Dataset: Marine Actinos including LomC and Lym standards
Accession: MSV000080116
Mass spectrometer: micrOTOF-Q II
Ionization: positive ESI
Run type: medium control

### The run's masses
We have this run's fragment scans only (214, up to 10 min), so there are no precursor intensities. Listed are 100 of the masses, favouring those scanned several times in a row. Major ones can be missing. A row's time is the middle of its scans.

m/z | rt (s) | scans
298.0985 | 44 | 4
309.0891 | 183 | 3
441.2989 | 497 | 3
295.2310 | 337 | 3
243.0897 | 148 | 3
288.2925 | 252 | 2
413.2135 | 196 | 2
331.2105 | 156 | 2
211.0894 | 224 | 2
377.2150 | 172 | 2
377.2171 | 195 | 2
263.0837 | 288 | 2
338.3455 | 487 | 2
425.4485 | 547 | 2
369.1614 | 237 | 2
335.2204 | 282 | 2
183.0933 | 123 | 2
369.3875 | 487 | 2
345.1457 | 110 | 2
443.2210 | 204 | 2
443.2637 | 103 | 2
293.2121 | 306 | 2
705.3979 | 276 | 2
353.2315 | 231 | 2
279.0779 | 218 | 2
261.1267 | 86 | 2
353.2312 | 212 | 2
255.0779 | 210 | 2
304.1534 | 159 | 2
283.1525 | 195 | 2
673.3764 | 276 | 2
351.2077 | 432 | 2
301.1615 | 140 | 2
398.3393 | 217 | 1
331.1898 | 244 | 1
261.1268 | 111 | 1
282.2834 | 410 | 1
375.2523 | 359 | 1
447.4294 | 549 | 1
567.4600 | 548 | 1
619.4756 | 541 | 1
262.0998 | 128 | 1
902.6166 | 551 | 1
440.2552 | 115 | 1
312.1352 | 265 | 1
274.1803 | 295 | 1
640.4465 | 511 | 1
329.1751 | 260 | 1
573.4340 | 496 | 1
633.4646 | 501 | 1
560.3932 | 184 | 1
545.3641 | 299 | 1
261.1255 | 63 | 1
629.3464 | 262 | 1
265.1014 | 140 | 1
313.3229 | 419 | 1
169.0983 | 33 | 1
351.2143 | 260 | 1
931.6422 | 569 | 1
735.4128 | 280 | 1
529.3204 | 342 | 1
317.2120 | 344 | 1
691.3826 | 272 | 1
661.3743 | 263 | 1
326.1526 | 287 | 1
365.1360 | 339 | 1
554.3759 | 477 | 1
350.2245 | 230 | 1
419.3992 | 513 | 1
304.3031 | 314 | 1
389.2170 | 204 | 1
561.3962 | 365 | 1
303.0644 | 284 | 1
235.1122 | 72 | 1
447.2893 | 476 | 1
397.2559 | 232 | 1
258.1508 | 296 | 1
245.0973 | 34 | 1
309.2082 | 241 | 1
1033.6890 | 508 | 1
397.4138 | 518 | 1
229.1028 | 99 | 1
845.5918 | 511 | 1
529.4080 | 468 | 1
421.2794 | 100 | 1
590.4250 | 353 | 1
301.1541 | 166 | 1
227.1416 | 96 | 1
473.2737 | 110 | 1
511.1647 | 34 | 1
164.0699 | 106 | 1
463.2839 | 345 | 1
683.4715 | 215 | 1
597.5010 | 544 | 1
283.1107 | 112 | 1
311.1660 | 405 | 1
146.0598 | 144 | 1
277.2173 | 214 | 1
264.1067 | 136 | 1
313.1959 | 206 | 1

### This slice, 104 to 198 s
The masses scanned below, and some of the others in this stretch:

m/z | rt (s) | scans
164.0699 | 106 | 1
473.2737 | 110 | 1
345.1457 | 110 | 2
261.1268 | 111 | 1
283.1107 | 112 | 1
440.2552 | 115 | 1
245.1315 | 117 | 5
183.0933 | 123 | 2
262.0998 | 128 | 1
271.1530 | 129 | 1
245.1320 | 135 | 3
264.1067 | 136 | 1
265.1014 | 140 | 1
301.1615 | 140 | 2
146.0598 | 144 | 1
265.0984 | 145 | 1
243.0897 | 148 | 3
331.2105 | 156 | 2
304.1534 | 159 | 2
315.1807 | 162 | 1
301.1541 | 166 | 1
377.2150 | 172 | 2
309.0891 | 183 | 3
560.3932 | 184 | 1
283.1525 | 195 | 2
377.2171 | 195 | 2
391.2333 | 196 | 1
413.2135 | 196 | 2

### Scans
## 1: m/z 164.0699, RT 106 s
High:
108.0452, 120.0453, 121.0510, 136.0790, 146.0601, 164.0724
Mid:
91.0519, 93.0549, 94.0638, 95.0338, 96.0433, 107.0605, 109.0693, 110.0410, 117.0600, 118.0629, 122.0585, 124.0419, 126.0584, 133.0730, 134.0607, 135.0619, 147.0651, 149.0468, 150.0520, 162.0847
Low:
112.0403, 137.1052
Peaks explained: 146.0601 C9H8NO+, 120.0453 C7H6NO+, 108.0452 C6H6NO+. C9H10NO2+; most likely C9H9NO2 as [M+H]+. No structure assigned. (p = 0.93).
Ranked candidates for C9H9NO2 [M+H]+:
3,4-dihydro-2H-quinolizine-1,6-dione, O=C1CCCn2c1cccc2=O: 18%
3-hydroxy-5-methyl-5,6-dihydrocyclopenta[b]pyridin-7-one, CC1CC(=O)c2ncc(O)cc21: 14%
none of these: 68%

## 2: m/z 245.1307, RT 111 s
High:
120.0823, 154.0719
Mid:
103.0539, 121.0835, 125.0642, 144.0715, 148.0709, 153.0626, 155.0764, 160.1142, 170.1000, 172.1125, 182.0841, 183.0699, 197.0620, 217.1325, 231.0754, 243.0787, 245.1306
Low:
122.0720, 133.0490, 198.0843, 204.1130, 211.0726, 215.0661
The ion is C14H17N2O2+. A better scan would help confirm this. Some main peaks are unassigned, so the spectrum may be mixed.

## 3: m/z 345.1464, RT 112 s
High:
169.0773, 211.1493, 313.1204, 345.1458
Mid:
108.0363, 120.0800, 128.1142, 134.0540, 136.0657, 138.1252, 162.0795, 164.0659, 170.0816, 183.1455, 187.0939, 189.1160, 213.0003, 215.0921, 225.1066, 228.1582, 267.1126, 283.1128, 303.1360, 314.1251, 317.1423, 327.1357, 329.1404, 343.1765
C18H21N2O5+; most likely C18H20N2O5 as [M+H]+. No structure assigned. A better scan would help confirm this. (p = 0.82)

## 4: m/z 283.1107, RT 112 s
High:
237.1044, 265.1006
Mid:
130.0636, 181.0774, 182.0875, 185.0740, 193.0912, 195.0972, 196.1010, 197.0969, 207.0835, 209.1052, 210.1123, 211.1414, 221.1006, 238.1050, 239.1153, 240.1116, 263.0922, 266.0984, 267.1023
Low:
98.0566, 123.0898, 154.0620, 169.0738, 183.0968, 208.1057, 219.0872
Tentative composition C14H16N2NaO3+. Another ion of the same compound would help confirm this.

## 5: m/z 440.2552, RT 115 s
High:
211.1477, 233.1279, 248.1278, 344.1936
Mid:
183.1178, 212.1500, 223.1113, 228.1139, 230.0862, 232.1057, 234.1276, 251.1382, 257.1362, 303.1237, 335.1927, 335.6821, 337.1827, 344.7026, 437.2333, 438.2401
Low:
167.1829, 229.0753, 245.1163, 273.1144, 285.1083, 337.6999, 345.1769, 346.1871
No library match. Ranked ion formulas (unconfirmed): C25H34N3O4+ 0.09.

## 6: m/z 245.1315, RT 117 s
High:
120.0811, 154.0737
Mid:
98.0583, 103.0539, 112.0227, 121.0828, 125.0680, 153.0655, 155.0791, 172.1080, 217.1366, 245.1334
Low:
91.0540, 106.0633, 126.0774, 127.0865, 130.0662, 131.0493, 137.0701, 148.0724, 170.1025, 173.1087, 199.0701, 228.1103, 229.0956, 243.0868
Peaks explained: 229.0956 C13H13N2O2+, 153.0655 C7H9N2O2+, 137.0701 C7H9N2O+, 120.0811 C8H10N+, 103.0539 C8H7+, 98.0583 C5H8NO+. [M+H]+ of C14H16N2O2; probably cyclo(L-Phe-D-Pro), O=C1NC(Cc2ccccc2)C(=O)N2CCCC12 or a near isomer. (p = 0.83) Likely class: Carboxylic acids and derivatives.

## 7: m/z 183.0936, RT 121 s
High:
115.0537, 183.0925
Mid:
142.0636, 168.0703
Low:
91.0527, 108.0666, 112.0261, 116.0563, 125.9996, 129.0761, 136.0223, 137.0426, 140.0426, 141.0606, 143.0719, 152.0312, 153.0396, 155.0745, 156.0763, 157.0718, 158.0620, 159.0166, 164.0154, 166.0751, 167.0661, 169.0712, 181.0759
[M+H]+ of C12H10N2, probably Harman, Cc1nccc2c1[nH]c1ccccc12. (p = 0.90). Likely class: Harmala alkaloids.
Ranked candidates for C12H10N2 [M+H]+:
Harman, Cc1nccc2c1[nH]c1ccccc12: 90%
none of these: 10%

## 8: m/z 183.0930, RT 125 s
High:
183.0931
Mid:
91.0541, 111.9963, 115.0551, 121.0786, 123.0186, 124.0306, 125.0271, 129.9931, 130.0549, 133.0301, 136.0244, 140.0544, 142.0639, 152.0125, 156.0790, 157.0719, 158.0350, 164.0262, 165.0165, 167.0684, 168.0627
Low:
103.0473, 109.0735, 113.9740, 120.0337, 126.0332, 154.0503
The ion is C12H11N2+. A better scan would help confirm this.

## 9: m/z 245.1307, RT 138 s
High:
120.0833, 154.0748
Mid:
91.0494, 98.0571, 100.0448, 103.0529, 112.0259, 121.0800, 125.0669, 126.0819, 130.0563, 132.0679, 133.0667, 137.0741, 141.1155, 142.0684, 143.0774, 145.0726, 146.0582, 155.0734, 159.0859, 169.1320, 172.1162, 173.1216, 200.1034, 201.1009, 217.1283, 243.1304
Fragments: 103.0529 C8H7+, 91.0494 C2H7N2O2+. C14H17N2O2+; most likely C14H16N2O2 as [M+H]+. No structure assigned. Some main peaks are unassigned, so the spectrum may be mixed.

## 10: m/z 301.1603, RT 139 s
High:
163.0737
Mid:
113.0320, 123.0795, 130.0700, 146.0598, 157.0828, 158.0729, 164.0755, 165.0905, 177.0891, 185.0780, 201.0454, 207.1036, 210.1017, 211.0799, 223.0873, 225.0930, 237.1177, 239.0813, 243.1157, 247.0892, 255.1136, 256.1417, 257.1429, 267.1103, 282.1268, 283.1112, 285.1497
Tentative composition C11H21N6O4+. A better scan would help confirm this. (p = 0.64).
Ranked candidates:
COCNc1nc(N(CO)COC)nc(N(CO)COC)n1 as [M+H-H2O]+: 10%
COCNc1nc(NC(C)=O)nc(N(COC)COC)n1 as [M+H]+: 4%
COCN(CO)c1nc(NCO)nc(N(COC)COC)n1 as [M+H-H2O]+: 3%
none of these: 83%

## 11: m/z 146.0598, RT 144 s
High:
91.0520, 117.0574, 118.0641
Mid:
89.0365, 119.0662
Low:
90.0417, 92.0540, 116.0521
Level 2: Indole-4-carboxaldehyde | C9H7NO | [M+H]+ | O=Cc1cccc2[nH]ccc12 The isomer 6-Quinolinol (Oc1ccc2ncccc2c1) fits about as well.

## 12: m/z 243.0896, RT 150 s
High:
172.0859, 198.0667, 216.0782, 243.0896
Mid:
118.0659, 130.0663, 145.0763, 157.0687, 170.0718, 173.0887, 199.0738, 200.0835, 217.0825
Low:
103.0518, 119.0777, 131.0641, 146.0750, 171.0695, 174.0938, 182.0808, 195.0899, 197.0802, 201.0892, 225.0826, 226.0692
Fragments: 216.0782 C11H10N3O2+, 200.0835 C11H10N3O+, 198.0667 C11H8N3O+, 172.0859 C10H10N3+, 170.0718 C10H8N3+, 145.0763 C9H9N2+. Neutral formula C12H10N4O2 ([M+H]+); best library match lumichrome, SMILES Cc1cc2nc3[nH]c(=O)[nH]c(=O)c3nc2cc1C. Belongs to Organoheterocyclic compounds / Pteridines and derivatives.

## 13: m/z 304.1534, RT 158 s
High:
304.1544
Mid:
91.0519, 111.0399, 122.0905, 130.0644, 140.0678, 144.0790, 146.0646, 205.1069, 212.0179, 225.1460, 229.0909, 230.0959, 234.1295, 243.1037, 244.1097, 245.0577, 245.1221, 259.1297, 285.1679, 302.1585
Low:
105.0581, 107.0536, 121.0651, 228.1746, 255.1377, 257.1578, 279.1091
Tentative composition C15H23NNaO4+. Another ion of the same compound would help confirm this.

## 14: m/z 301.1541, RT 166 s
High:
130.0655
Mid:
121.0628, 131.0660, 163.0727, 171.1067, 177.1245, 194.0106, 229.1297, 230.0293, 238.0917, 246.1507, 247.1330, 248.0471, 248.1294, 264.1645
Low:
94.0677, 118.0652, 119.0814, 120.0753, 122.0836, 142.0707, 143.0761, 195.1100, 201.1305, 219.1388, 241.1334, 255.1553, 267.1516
Peaks explained: 248.1294 C14H18NO3+, 247.1330 C15H19O3+, 246.1507 C15H20NO2+, 130.0655 C9H8N+, 121.0628 C3H9N2O3+, 118.0652 C8H8N+. C17H21N2O3+; most likely C17H20N2O3 as [M+H]+. No structure assigned. (p = 0.76)

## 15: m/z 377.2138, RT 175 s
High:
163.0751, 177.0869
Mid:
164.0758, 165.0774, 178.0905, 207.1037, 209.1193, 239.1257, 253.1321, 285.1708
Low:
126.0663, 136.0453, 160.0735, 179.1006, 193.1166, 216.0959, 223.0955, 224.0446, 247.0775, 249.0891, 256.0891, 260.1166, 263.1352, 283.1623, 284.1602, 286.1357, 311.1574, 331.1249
[M+H]+ of C14H28N6O6, probably COCN(CO)c1nc(N(COC)COC)nc(N(COC)COC)n1. (p = 0.82). Likely class: Organonitrogen compounds.
Ranked candidates for C14H28N6O6 [M+H]+:
COCN(CO)c1nc(N(COC)COC)nc(N(COC)COC)n1: 82%
COCN(COC)c1nc(N(COC)COC)nc(N(COC)OC)n1: 3%
none of these: 15%

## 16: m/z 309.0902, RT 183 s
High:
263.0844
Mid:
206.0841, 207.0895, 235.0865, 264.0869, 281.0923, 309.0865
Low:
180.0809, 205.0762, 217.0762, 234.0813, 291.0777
Fragment formulas: 281.0923 C16H13N2O3+, 263.0844 C16H11N2O2+. [M+H]+ of C17H12N2O4, probably Flazin, O=C(O)c1cc2c([nH]c3ccccc32)c(-c2ccc(CO)o2)n1. (p = 0.81). Likely class: Harmala alkaloids.
Ranked candidates for C17H12N2O4 [M+H]+:
Flazin, O=C(O)c1cc2c([nH]c3ccccc32)c(-c2ccc(CO)o2)n1: 81%
none of these: 19%

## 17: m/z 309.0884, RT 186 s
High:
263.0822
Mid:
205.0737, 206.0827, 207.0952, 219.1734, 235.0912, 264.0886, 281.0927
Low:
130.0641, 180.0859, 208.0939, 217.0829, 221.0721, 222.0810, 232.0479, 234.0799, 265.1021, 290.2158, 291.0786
Fragments: 281.0927 C16H13N2O3+, 263.0822 C16H11N2O2+. [M+H]+ of C17H12N2O4, probably Flazin, O=C(O)c1cc2c([nH]c3ccccc32)c(-c2ccc(CO)o2)n1. (p = 0.79). Likely class: Harmala alkaloids.
Ranked candidates for C17H12N2O4 [M+H]+:
Flazin, O=C(O)c1cc2c([nH]c3ccccc32)c(-c2ccc(CO)o2)n1: 79%
none of these: 21%

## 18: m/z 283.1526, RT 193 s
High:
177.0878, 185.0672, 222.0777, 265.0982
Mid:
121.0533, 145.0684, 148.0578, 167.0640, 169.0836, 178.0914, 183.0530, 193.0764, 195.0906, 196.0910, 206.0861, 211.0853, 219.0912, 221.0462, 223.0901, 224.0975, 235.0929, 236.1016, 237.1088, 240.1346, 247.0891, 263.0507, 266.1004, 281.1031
Tentative composition C11H19N6O3+. May be an in-source fragment. (p = 0.66)

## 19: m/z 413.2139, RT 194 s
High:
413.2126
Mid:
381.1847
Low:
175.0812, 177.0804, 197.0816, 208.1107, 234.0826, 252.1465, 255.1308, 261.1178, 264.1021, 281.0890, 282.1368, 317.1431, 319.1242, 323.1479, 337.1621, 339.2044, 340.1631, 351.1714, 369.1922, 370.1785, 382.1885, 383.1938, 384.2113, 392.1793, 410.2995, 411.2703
Assigned ions: 381.1847 C14H26N6NaO5+, 351.1714 C13H24N6NaO4+, 339.2044 C14H28N4NaO4+. [M+Na]+ of C15H30N6O6, probably Hexa(methoxymethyl)melamine, COCN(COC)c1nc(N(COC)COC)nc(N(COC)COC)n1. (p = 0.82).
Ranked candidates for C15H30N6O6 [M+Na]+:
Hexa(methoxymethyl)melamine, COCN(COC)c1nc(N(COC)COC)nc(N(COC)COC)n1: 82%
none of these: 18%

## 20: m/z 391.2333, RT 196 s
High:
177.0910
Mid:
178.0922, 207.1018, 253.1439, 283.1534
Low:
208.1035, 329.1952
Appears at about the same time as scan 19, and together they fit one molecule, C15H30N6O6, as [M+Na]+ there and [M+H]+ here. Fragments: 329.1952 C13H25N6O4+, 177.0910 C11H13O2+. [M+H]+, C15H30N6O6, C(OC)N(COC)c1nc(N(COC)COC)nc(N(COC)COC)n1, Hexa(methoxymethyl)melamine [level 2]. Class: Organic nitrogen compounds / Organonitrogen compounds.

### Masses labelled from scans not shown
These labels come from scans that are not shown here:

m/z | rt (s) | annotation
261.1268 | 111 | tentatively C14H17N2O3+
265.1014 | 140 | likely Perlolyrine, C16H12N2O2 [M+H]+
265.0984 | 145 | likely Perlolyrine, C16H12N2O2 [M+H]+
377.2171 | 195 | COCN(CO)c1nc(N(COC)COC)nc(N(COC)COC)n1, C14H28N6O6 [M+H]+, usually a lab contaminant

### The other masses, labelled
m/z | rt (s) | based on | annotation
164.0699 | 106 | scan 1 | probably C9H9NO2 [M+H]+
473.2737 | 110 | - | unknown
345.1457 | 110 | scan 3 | probably C18H20N2O5 [M+H]+
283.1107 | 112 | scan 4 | tentatively C14H16N2NaO3+
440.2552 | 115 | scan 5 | unknown
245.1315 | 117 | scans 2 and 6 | likely cyclo(L-Phe-D-Pro) or an isomer, C14H16N2O2 [M+H]+
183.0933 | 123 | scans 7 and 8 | likely Harman, C12H10N2 [M+H]+
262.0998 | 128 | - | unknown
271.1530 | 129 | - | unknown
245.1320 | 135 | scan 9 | probably C14H16N2O2 [M+H]+ (the spectrum may be mixed)
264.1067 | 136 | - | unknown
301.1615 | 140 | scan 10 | tentatively C11H21N6O4+
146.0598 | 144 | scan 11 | putatively Indole-4-carboxaldehyde or an isomer, C9H7NO [M+H]+
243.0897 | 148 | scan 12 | putatively lumichrome, C12H10N4O2 [M+H]+
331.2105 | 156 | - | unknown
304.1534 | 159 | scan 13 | tentatively C15H23NNaO4+
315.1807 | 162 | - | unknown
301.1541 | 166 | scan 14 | probably C17H20N2O3 [M+H]+
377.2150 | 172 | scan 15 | likely COCN(CO)c1nc(N(COC)COC)nc(N(COC)COC)n1, C14H28N6O6 [M+H]+, usually a lab contaminant
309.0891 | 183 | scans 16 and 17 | likely Flazin, C17H12N2O4 [M+H]+
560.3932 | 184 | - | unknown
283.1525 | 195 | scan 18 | tentatively C11H19N6O3+
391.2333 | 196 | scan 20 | putatively Hexa(methoxymethyl)melamine, C15H30N6O6 [M+H]+, usually a lab contaminant
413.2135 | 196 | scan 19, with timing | probably [M+Na]+ of the molecule that gives 391.2333 (putatively Hexa(methoxymethyl)melamine), usually a lab contaminant

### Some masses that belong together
- At 196 s, 2 masses probably come from one molecule, putatively Hexa(methoxymethyl)melamine (C15H30N6O6), usually a lab contaminant: 391.2333 [M+H]+ and 413.2135 [M+Na]+.